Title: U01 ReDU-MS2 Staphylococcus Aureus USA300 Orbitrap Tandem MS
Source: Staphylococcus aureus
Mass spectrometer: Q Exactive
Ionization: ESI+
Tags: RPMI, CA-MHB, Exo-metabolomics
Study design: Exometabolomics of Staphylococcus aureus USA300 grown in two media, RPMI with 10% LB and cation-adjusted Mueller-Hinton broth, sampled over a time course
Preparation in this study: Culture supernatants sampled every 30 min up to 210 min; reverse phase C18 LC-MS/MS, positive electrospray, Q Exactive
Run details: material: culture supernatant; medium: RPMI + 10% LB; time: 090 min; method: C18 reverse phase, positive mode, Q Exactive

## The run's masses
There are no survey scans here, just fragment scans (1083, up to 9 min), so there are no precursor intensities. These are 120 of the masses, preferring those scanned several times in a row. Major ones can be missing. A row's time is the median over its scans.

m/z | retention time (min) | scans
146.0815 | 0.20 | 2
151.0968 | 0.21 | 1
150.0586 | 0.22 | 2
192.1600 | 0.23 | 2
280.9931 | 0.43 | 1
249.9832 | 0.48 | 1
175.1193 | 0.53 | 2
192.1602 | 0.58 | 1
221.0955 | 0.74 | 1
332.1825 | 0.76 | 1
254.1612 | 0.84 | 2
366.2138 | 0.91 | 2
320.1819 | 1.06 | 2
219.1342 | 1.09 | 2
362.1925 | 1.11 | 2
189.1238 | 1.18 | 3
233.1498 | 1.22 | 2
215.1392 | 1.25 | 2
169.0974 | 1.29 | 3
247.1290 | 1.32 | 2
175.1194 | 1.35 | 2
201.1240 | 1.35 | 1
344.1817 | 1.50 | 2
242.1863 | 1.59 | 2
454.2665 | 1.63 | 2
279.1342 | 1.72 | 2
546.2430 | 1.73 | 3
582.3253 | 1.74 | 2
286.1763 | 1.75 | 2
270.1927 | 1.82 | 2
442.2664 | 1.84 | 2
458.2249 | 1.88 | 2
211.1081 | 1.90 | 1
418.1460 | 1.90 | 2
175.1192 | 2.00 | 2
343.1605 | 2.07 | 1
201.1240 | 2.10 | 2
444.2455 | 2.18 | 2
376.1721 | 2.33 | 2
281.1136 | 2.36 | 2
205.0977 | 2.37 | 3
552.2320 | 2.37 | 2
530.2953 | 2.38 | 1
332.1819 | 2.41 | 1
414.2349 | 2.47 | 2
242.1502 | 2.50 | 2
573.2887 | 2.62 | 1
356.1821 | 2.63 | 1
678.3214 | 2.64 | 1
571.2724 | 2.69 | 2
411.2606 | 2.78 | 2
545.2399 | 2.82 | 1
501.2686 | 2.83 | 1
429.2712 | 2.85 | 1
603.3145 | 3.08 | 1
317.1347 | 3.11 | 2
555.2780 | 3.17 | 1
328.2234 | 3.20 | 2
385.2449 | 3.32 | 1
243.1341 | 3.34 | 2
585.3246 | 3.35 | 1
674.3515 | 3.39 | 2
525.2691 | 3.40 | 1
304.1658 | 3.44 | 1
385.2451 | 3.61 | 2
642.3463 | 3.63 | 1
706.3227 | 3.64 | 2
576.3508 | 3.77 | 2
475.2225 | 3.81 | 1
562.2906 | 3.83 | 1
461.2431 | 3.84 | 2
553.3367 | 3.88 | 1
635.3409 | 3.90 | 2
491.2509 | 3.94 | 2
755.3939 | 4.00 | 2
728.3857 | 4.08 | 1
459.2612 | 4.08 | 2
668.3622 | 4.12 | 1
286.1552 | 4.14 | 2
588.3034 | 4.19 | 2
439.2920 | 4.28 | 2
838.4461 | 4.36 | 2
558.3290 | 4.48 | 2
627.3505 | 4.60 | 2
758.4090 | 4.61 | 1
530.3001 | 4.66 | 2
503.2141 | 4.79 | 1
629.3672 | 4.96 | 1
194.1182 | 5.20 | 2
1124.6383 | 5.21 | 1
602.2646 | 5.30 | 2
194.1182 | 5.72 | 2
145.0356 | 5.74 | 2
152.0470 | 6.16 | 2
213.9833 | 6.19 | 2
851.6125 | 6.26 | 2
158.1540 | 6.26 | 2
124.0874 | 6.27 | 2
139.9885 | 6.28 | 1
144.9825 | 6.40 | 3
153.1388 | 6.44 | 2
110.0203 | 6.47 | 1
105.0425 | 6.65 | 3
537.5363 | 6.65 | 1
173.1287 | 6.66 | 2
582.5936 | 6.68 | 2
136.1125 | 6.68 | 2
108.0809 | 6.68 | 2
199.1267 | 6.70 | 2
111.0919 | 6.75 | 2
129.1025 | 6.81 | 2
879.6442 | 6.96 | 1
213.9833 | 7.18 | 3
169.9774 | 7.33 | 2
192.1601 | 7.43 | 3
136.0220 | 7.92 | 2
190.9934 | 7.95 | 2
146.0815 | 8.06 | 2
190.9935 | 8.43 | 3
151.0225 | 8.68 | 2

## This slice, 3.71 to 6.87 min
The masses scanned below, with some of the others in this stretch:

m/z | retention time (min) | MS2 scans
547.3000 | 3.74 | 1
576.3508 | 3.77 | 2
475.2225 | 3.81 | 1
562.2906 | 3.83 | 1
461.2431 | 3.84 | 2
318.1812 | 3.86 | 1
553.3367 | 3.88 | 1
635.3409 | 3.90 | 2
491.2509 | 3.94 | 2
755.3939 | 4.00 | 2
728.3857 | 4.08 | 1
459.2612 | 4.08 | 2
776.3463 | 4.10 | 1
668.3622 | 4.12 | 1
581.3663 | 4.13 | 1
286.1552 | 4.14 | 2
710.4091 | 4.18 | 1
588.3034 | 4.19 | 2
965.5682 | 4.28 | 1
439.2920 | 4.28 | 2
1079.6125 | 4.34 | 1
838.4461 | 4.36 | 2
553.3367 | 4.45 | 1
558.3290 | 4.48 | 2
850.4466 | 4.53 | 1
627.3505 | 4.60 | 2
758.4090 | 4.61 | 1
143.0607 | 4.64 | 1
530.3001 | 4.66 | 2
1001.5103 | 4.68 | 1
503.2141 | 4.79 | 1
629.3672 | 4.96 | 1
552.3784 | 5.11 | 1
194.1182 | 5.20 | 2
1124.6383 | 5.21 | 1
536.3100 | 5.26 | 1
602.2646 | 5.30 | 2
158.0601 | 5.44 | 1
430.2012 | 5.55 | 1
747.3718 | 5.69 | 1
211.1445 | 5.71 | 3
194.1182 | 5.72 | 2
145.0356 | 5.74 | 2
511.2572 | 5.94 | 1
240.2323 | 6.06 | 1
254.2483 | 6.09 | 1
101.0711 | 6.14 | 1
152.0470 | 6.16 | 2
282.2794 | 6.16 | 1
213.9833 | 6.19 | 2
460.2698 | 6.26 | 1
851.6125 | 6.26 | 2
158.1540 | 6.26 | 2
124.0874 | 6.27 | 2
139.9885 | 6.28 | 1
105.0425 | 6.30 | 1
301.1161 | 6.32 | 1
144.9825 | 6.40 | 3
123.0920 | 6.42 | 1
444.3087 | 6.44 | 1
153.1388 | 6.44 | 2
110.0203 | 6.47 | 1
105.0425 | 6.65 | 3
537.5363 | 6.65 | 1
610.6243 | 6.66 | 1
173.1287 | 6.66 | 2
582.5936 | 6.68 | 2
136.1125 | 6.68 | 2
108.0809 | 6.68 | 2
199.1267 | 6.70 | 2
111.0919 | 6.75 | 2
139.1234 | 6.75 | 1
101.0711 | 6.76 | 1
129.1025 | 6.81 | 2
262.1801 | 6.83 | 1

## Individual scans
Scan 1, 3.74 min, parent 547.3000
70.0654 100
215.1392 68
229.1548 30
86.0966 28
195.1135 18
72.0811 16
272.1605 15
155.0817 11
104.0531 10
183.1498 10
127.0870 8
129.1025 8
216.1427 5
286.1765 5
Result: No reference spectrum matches. Candidate ion formulas, none certain: C27H44N2NaO8+ 0.25. Small ions: 155.0817 C7H11N2O2+, 129.1025 C6H13N2O+, 127.0870 C6H11N2O+, 86.0966 C5H12N+, 72.0811 C4H10N+, 70.0654 C4H8N+.

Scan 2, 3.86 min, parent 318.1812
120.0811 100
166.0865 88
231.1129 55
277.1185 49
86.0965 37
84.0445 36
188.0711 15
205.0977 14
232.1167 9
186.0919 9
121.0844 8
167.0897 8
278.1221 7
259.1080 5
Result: Tentative composition C17H24N3O3+.
Peak formulas, by exact mass: 259.1080 C14H15N2O3+ (C3H9N lost); 231.1129 C13H15N2O2+ (C4H9NO lost); 205.0977 C11H13N2O2+; 188.0711 C11H10NO2+; 186.0919 C12H12NO+; 166.0865 C9H12NO2+; 120.0811 C8H10N+; 86.0965 C5H12N+; 84.0445 C4H6NO+

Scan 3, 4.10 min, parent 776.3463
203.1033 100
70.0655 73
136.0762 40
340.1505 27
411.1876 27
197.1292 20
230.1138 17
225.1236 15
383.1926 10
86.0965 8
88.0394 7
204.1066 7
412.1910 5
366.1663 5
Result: Likely formula C35H49N7O13 ([M+H]+, ion C35H50N7O13+). Likely class: Polypeptides.
Chance of each structure for C35H49N7O13 [M+H]+: CC(C)CC(NC(=O)C1CCC(=O)N1)C(=O)NC(CC(=O)O)C(=O)NC(C)C(=O)NC(Cc1ccc(O)cc1)C(=O)N1CCCC1C(=O)NC(CO)C(=O)O (in silico), p=13%; CCC(C)C(NC(=O)C1CCC(=O)N1)C(=O)NC(CC(=O)O)C(=O)NC(C)C(=O)NC(Cc1ccc(O)cc1)C(=O)N1CCCC1C(=O)NC(CO)C(=O)O (in silico), p=5%; none of these, p=82%
Peak formulas, by exact mass: 366.1663 C17H24N3O6+; 340.1505 C15H22N3O6+; 230.1138 C9H16N3O4+; 225.1236 C11H17N2O3+; 203.1033 C8H15N2O4+; 197.1292 C10H17N2O2+; 136.0762 C8H10NO+; 88.0394 C3H6NO2+; 86.0965 C5H12N+; 70.0655 C4H8N+

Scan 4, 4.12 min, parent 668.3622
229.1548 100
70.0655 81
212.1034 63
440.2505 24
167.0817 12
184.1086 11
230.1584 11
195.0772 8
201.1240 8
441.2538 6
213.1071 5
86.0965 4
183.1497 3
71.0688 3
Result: Likely formula C30H49N7O10 ([M+H]+, ion C30H50N7O10+).
Peak formulas, by exact mass: 229.1548 C11H21N2O3+; 212.1034 C9H14N3O3+; 201.1240 C9H17N2O3+; 195.0772 C9H11N2O3+; 184.1086 C8H14N3O2+; 167.0817 C8H11N2O2+; 70.0655 C4H8N+

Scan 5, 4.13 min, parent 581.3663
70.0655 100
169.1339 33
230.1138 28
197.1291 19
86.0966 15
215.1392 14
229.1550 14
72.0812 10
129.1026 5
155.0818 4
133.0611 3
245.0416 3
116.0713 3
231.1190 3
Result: The ion is C28H49N6O7+. Likely class: Polypeptides.
Peak formulas, by exact mass: 230.1138 C9H16N3O4+; 229.1550 C11H21N2O3+; 215.1392 C10H19N2O3+; 197.1291 C10H17N2O2+; 169.1339 C9H17N2O+; 129.1026 C6H13N2O+; 86.0966 C5H12N+; 72.0812 C4H10N+; 70.0655 C4H8N+

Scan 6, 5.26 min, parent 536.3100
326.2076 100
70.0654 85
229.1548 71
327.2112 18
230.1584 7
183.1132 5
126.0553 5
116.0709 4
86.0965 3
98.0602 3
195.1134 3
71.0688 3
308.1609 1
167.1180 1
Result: Likely formula C26H41N5O7 ([M+H]+, ion C26H42N5O7+). Likely class: Polypeptides.
Chance of each structure for C26H41N5O7 [M+H]+: CC(C)CC(NC(=O)C1CCCN1C(=O)C1CCCN1C(=O)C(NC(=O)C1CCC(=O)N1)C(C)C)C(=O)O (in silico), p=8%; CCC(C)C(NC(=O)C1CCCN1C(=O)C1CCCN1C(=O)C(NC(=O)C1CCC(=O)N1)C(C)C)C(=O)O (in silico), p=5%; none of these, p=87%
Peak formulas, by exact mass: 326.2076 C16H28N3O4+; 229.1548 C11H21N2O3+; 183.1132 C9H15N2O2+; 126.0553 C6H8NO2+; 116.0709 C5H10NO2+; 70.0654 C4H8N+

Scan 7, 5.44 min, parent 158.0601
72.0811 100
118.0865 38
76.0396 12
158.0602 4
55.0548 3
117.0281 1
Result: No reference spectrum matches. No confident formula.

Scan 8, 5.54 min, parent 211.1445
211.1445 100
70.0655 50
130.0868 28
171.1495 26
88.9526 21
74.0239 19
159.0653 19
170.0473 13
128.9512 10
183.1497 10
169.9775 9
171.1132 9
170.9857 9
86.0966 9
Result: The ion is C11H19N2O2+.
Chance of each structure for C11H18N2O2 [M+H]+: Cyclo(proline-leucine), CC(C)CC1NC(=O)C2CCCN2C1=O, p=10%; none of these, p=90%
Peak formulas, by exact mass: 211.1445 precursor; 183.1497 C10H19N2O+ (CO lost); 171.1132 C8H15N2O2+ (C3H4 lost); 130.0868 C6H12NO2+ (C5H7N lost); 86.0966 C5H12N+; 74.0239 C2H4NO2+; 70.0655 C4H8N+

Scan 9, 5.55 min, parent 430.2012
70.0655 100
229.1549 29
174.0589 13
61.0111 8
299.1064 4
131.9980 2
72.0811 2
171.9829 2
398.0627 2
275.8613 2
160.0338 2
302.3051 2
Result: Likely formula C19H31N3O6S ([M+H]+, ion C19H32N3O6S+).
Peak formulas, by exact mass: 299.1064 C13H19N2O4S+; 229.1549 C11H21N2O3+; 174.0589 C7H12NO2S+; 70.0655 C4H8N+; 61.0111 C2H5S+

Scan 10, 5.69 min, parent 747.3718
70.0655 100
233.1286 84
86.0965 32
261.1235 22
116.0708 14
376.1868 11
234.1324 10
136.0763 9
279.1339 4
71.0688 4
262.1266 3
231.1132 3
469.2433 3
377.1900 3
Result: The ion is C39H51N6O9+.
Peak formulas, by exact mass: 376.1868 C19H26N3O5+; 279.1339 C14H19N2O4+; 261.1235 C14H17N2O3+; 233.1286 C13H17N2O2+; 136.0763 C8H10NO+; 116.0708 C5H10NO2+; 86.0965 C5H12N+; 70.0655 C4H8N+

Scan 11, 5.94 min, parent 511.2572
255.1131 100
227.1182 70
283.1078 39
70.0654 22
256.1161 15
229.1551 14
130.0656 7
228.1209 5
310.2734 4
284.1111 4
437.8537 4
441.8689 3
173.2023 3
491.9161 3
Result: Likely formula C27H34N4O6 ([M+H]+, ion C27H35N4O6+).
Peak formulas, by exact mass: 283.1078 C16H15N2O3+; 255.1131 C15H15N2O2+; 229.1551 C11H21N2O3+; 227.1182 C14H15N2O+; 130.0656 C9H8N+; 70.0654 C4H8N+

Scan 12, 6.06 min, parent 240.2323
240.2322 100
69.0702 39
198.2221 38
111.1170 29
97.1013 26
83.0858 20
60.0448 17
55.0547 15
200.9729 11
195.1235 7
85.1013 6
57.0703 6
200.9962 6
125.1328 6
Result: The ion is C15H30NO+.
Peak formulas, by exact mass: 240.2322 precursor; 198.2221 C13H28N+ (C2H2O lost); 125.1328 C9H17+; 111.1170 C8H15+; 97.1013 C7H13+; 85.1013 C6H13+; 83.0858 C6H11+; 69.0702 C5H9+; 60.0448 C2H6NO+; 57.0703 C4H9+; 55.0547 C4H7+

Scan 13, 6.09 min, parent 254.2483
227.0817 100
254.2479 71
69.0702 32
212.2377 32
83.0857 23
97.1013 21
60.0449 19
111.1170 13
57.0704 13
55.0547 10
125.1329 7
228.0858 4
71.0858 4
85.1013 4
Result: Likely formula C16H31NO ([M+H]+, ion C16H32NO+).
Peak formulas, by exact mass: 254.2479 precursor; 212.2377 C14H30N+ (C2H2O lost); 125.1329 C9H17+; 111.1170 C8H15+; 97.1013 C7H13+; 83.0857 C6H11+; 69.0702 C5H9+; 60.0449 C2H6NO+; 57.0704 C4H9+; 55.0547 C4H7+

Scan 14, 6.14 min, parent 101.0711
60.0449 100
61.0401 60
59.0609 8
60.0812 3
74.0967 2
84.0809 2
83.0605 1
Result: The ion is C4H9N2O+.
Peak formulas, by exact mass: 60.0449 C2H6NO+ (C2H3N lost); 59.0609 C2H7N2+ (C2H2O lost)

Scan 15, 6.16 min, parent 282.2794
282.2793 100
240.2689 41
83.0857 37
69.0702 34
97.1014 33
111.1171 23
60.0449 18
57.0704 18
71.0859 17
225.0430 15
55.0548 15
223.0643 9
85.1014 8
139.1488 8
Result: The ion is C18H36NO+.
Chance of each structure: N-[(E)-hexadec-2-enyl]acetamide, CCCCCCCCCCCCCC=CCNC(C)=O as [M+H]+, p=44%; N-[(2S,3R)-3-hydroxyhexadecan-2-yl]acetamide, CCCCCCCCCCCCCC(O)C(C)NC(C)=O as [M+H-H2O]+, p=8%; none of these, p=48%
Peak formulas, by exact mass: 282.2793 precursor; 240.2689 C16H34N+ (C2H2O lost); 139.1488 C10H19+; 111.1171 C8H15+; 97.1014 C7H13+; 85.1014 C6H13+; 83.0857 C6H11+; 71.0859 C5H11+; 69.0702 C5H9+; 60.0449 C2H6NO+; 57.0704 C4H9+; 55.0548 C4H7+

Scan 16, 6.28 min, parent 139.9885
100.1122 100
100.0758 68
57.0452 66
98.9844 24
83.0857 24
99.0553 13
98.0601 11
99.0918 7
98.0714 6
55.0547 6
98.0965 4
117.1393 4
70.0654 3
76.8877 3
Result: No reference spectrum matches. No confident formula.

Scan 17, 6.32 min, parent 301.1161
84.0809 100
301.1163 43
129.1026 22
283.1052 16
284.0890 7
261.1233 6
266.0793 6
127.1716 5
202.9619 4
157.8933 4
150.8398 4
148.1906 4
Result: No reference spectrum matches. Candidate ion formulas, none certain: C14H18N2NaO4+ 0.59. Top candidate: [M+Na]+ of C14H18N2O4. Under C14H18N2NaO4+: assigned ions: 284.0890 C14H15NNaO4+, 283.1052 C14H16N2NaO3+, 261.1233 C14H17N2O3+, 129.1026 C6H13N2O+, 84.0809 C5H10N+. Losses from the precursor: H2O to 283.1052.

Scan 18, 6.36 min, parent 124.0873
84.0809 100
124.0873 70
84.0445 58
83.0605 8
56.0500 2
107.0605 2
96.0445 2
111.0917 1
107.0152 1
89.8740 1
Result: Likely formula C6H9N3 ([M+H]+, ion C6H10N3+).
Chance of each structure for C6H9N3 [M+H]+: 2-amino-4,6-dimethylpyrimidine, Cc1cc(C)nc(N)n1, p=44%; 2,5-dimethylpyrimidin-4-amine, Cc1ncc(C)c(N)n1, p=7%; none of these, p=49%
Peak formulas, by exact mass: 124.0873 precursor; 84.0809 C5H10N+ (CN2 lost); 83.0605 C4H7N2+ (C2H3N lost)

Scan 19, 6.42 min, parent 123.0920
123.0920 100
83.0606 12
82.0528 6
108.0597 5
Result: The ion is C7H11N2+.
Peak formulas, by exact mass: 123.0920 precursor; 83.0606 C4H7N2+ (C3H4 lost)

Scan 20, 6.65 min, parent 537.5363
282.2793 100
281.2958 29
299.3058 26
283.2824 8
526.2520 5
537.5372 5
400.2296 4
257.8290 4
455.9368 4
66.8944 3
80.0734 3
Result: [M+H]+ of C34H68N2O2; a weak lead is N-[2-(hexadecanoylamino)ethyl]hexadecanamide, CCCCCCCCCCCCCCCC(=O)NCCNC(=O)CCCCCCCCCCCCCCC or something close to it. Likely class: Fatty Acyls.
Peak formulas, by exact mass: 537.5372 precursor; 299.3058 C18H39N2O+; 282.2793 C18H36NO+; 281.2958 C18H37N2+

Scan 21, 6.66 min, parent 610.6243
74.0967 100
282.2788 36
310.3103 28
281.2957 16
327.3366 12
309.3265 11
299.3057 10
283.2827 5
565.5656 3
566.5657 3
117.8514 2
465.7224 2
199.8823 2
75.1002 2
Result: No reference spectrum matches. Candidate ion formulas, none certain: C38H80N3O2+ 0.73. Top candidate: [M+H]+ of C38H79N3O2. Under C38H80N3O2+: peaks explained: 327.3366 C20H43N2O+, 310.3103 C20H40NO+, 309.3265 C20H41N2+, 299.3057 C18H39N2O+, 282.2788 C18H36NO+, 281.2957 C18H37N2+, 74.0967 C4H12N+.

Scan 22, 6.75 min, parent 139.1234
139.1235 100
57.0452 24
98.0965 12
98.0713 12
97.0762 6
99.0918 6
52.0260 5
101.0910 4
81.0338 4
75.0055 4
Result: The ion is C8H15N2+. A better scan would help confirm this.
Peak formulas, by exact mass: 139.1235 precursor; 99.0918 C5H11N2+ (C3H4 lost); 98.0965 C6H12N+ (C2H3N lost); 97.0762 C5H9N2+ (C3H6 lost); 57.0452 C2H5N2+ (C6H10 lost)

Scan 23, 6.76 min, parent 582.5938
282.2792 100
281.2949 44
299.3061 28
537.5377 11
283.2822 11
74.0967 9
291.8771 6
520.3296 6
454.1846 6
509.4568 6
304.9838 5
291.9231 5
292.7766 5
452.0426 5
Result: Tentative composition C36H76N3O2+. A better scan would help confirm this.
Chance of each structure for C36H72N2O2 [M+NH4]+: N-[2-(hexadecanoylamino)ethyl]octadecanamide, CCCCCCCCCCCCCCCCCC(=O)NCCNC(=O)CCCCCCCCCCCCCCC, p=30%; none of these, p=70%
Peak formulas, by exact mass: 537.5377 C34H69N2O2+ (C2H7N lost); 299.3061 C18H39N2O+; 282.2792 C18H36NO+; 281.2949 C18H37N2+; 74.0967 C4H12N+

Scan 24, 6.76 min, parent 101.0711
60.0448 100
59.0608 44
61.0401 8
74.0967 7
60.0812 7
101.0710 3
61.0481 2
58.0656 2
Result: Tentative composition C4H9N2O+.
Peak formulas, by exact mass: 101.0710 precursor; 60.0448 C2H6NO+ (C2H3N lost); 59.0608 C2H7N2+ (C2H2O lost)

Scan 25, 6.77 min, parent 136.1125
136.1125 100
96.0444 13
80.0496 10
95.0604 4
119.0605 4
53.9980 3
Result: The ion is C9H14N+. A better scan would help confirm this.

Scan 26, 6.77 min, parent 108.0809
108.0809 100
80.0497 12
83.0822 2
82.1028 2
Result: Likely formula C7H9N ([M+H]+, ion C7H10N+).
Chance of each structure: 3-ethylpyridine, CCc1cccnc1 as [M+H]+, p=28%; 1-ethylpyridin-1-ium, CC[n+]1ccccc1 as [M]+, p=6%; none of these, p=66%
Peak formulas, by exact mass: 108.0809 precursor; 80.0497 C5H6N+ (C2H4 lost)

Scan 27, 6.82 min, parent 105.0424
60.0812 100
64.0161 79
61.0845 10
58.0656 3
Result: Tentative composition C4H6N2Na+. A better scan would help confirm this.

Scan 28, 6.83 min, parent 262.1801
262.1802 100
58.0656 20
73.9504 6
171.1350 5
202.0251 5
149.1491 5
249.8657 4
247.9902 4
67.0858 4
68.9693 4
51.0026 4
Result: Tentative composition C16H24NO2+.

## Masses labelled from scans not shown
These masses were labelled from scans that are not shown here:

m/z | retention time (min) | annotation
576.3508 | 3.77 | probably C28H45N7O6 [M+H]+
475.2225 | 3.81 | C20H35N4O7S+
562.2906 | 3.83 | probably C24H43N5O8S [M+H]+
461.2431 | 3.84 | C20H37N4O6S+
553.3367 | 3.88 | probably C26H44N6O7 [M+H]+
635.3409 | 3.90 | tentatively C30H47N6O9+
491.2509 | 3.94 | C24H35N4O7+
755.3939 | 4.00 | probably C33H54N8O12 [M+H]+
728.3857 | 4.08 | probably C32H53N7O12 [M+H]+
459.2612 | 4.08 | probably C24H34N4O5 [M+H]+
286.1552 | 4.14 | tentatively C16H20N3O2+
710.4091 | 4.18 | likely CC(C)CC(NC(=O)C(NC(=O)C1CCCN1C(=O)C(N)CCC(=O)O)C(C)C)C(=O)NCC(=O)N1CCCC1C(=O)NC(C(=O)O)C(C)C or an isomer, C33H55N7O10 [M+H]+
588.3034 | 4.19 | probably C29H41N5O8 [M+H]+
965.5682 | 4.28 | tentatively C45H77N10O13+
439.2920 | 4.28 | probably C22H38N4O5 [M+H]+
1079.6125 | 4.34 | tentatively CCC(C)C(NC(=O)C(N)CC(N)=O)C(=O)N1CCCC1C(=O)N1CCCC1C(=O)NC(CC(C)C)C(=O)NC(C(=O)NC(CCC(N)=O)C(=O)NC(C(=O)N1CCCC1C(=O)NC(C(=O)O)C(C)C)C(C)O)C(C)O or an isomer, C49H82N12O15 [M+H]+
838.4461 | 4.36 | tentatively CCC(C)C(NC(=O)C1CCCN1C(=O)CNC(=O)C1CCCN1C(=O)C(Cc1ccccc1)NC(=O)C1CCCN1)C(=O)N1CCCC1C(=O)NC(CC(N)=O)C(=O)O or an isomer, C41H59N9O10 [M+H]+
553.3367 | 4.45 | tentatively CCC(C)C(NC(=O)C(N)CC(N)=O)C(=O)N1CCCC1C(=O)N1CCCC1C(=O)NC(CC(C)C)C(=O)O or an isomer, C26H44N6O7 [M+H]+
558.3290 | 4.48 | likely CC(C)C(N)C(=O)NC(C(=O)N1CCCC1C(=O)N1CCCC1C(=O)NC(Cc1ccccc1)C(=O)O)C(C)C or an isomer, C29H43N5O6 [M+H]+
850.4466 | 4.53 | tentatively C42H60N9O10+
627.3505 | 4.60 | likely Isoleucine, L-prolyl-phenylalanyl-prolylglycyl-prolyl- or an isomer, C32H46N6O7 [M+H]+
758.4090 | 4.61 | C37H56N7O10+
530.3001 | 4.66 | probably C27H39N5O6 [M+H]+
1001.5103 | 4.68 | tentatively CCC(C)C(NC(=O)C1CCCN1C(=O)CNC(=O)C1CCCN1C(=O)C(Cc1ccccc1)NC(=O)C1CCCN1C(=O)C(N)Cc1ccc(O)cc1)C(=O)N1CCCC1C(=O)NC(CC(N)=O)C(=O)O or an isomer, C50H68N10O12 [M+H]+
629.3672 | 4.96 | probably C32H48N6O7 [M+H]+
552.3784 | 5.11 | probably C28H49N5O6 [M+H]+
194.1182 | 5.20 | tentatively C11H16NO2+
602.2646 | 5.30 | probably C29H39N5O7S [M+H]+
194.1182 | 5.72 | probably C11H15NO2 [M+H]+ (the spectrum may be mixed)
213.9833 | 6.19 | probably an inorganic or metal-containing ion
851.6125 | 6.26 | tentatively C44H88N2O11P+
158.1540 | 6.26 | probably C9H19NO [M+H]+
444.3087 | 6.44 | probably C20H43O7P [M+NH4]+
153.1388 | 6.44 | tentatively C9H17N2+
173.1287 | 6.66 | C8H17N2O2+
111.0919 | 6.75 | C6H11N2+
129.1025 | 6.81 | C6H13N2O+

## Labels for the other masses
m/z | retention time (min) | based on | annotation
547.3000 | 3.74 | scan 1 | unlabelled
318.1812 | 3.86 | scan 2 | tentatively C17H24N3O3+
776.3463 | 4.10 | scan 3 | probably C35H49N7O13 [M+H]+
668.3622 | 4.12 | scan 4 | probably C30H49N7O10 [M+H]+
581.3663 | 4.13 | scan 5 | C28H49N6O7+
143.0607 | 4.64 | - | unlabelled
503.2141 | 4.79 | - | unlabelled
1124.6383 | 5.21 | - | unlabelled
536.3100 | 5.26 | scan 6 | probably C26H41N5O7 [M+H]+
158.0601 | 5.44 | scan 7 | unlabelled
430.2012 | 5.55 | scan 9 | probably C19H31N3O6S [M+H]+
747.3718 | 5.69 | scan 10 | C39H51N6O9+
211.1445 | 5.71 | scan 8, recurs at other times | C11H19N2O2+ (perhaps background, or a peak's tail)
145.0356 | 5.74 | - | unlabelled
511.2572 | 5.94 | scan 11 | probably C27H34N4O6 [M+H]+
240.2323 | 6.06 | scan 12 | C15H30NO+
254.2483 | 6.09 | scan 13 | probably C16H31NO [M+H]+
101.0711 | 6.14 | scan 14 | C4H9N2O+
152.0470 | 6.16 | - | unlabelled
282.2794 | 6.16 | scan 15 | C18H36NO+
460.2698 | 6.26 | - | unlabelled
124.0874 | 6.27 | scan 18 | probably C6H9N3 [M+H]+
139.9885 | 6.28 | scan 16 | unlabelled
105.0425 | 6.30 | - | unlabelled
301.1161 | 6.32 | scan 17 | unlabelled
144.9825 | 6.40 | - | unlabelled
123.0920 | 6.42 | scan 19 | C7H11N2+
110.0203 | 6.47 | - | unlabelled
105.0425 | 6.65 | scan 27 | tentatively C4H6N2Na+
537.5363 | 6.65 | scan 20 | tentatively N-[2-(hexadecanoylamino)ethyl]hexadecanamide or an isomer, C34H68N2O2 [M+H]+, usually a lab contaminant
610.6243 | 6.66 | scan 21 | unlabelled
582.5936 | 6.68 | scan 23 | tentatively C36H76N3O2+
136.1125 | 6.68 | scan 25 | probably C9H14N+
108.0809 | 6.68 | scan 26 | probably C7H9N [M+H]+
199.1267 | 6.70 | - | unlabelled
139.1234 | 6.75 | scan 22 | probably C8H15N2+
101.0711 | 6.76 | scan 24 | tentatively C4H9N2O+
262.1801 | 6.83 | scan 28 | tentatively C16H24NO2+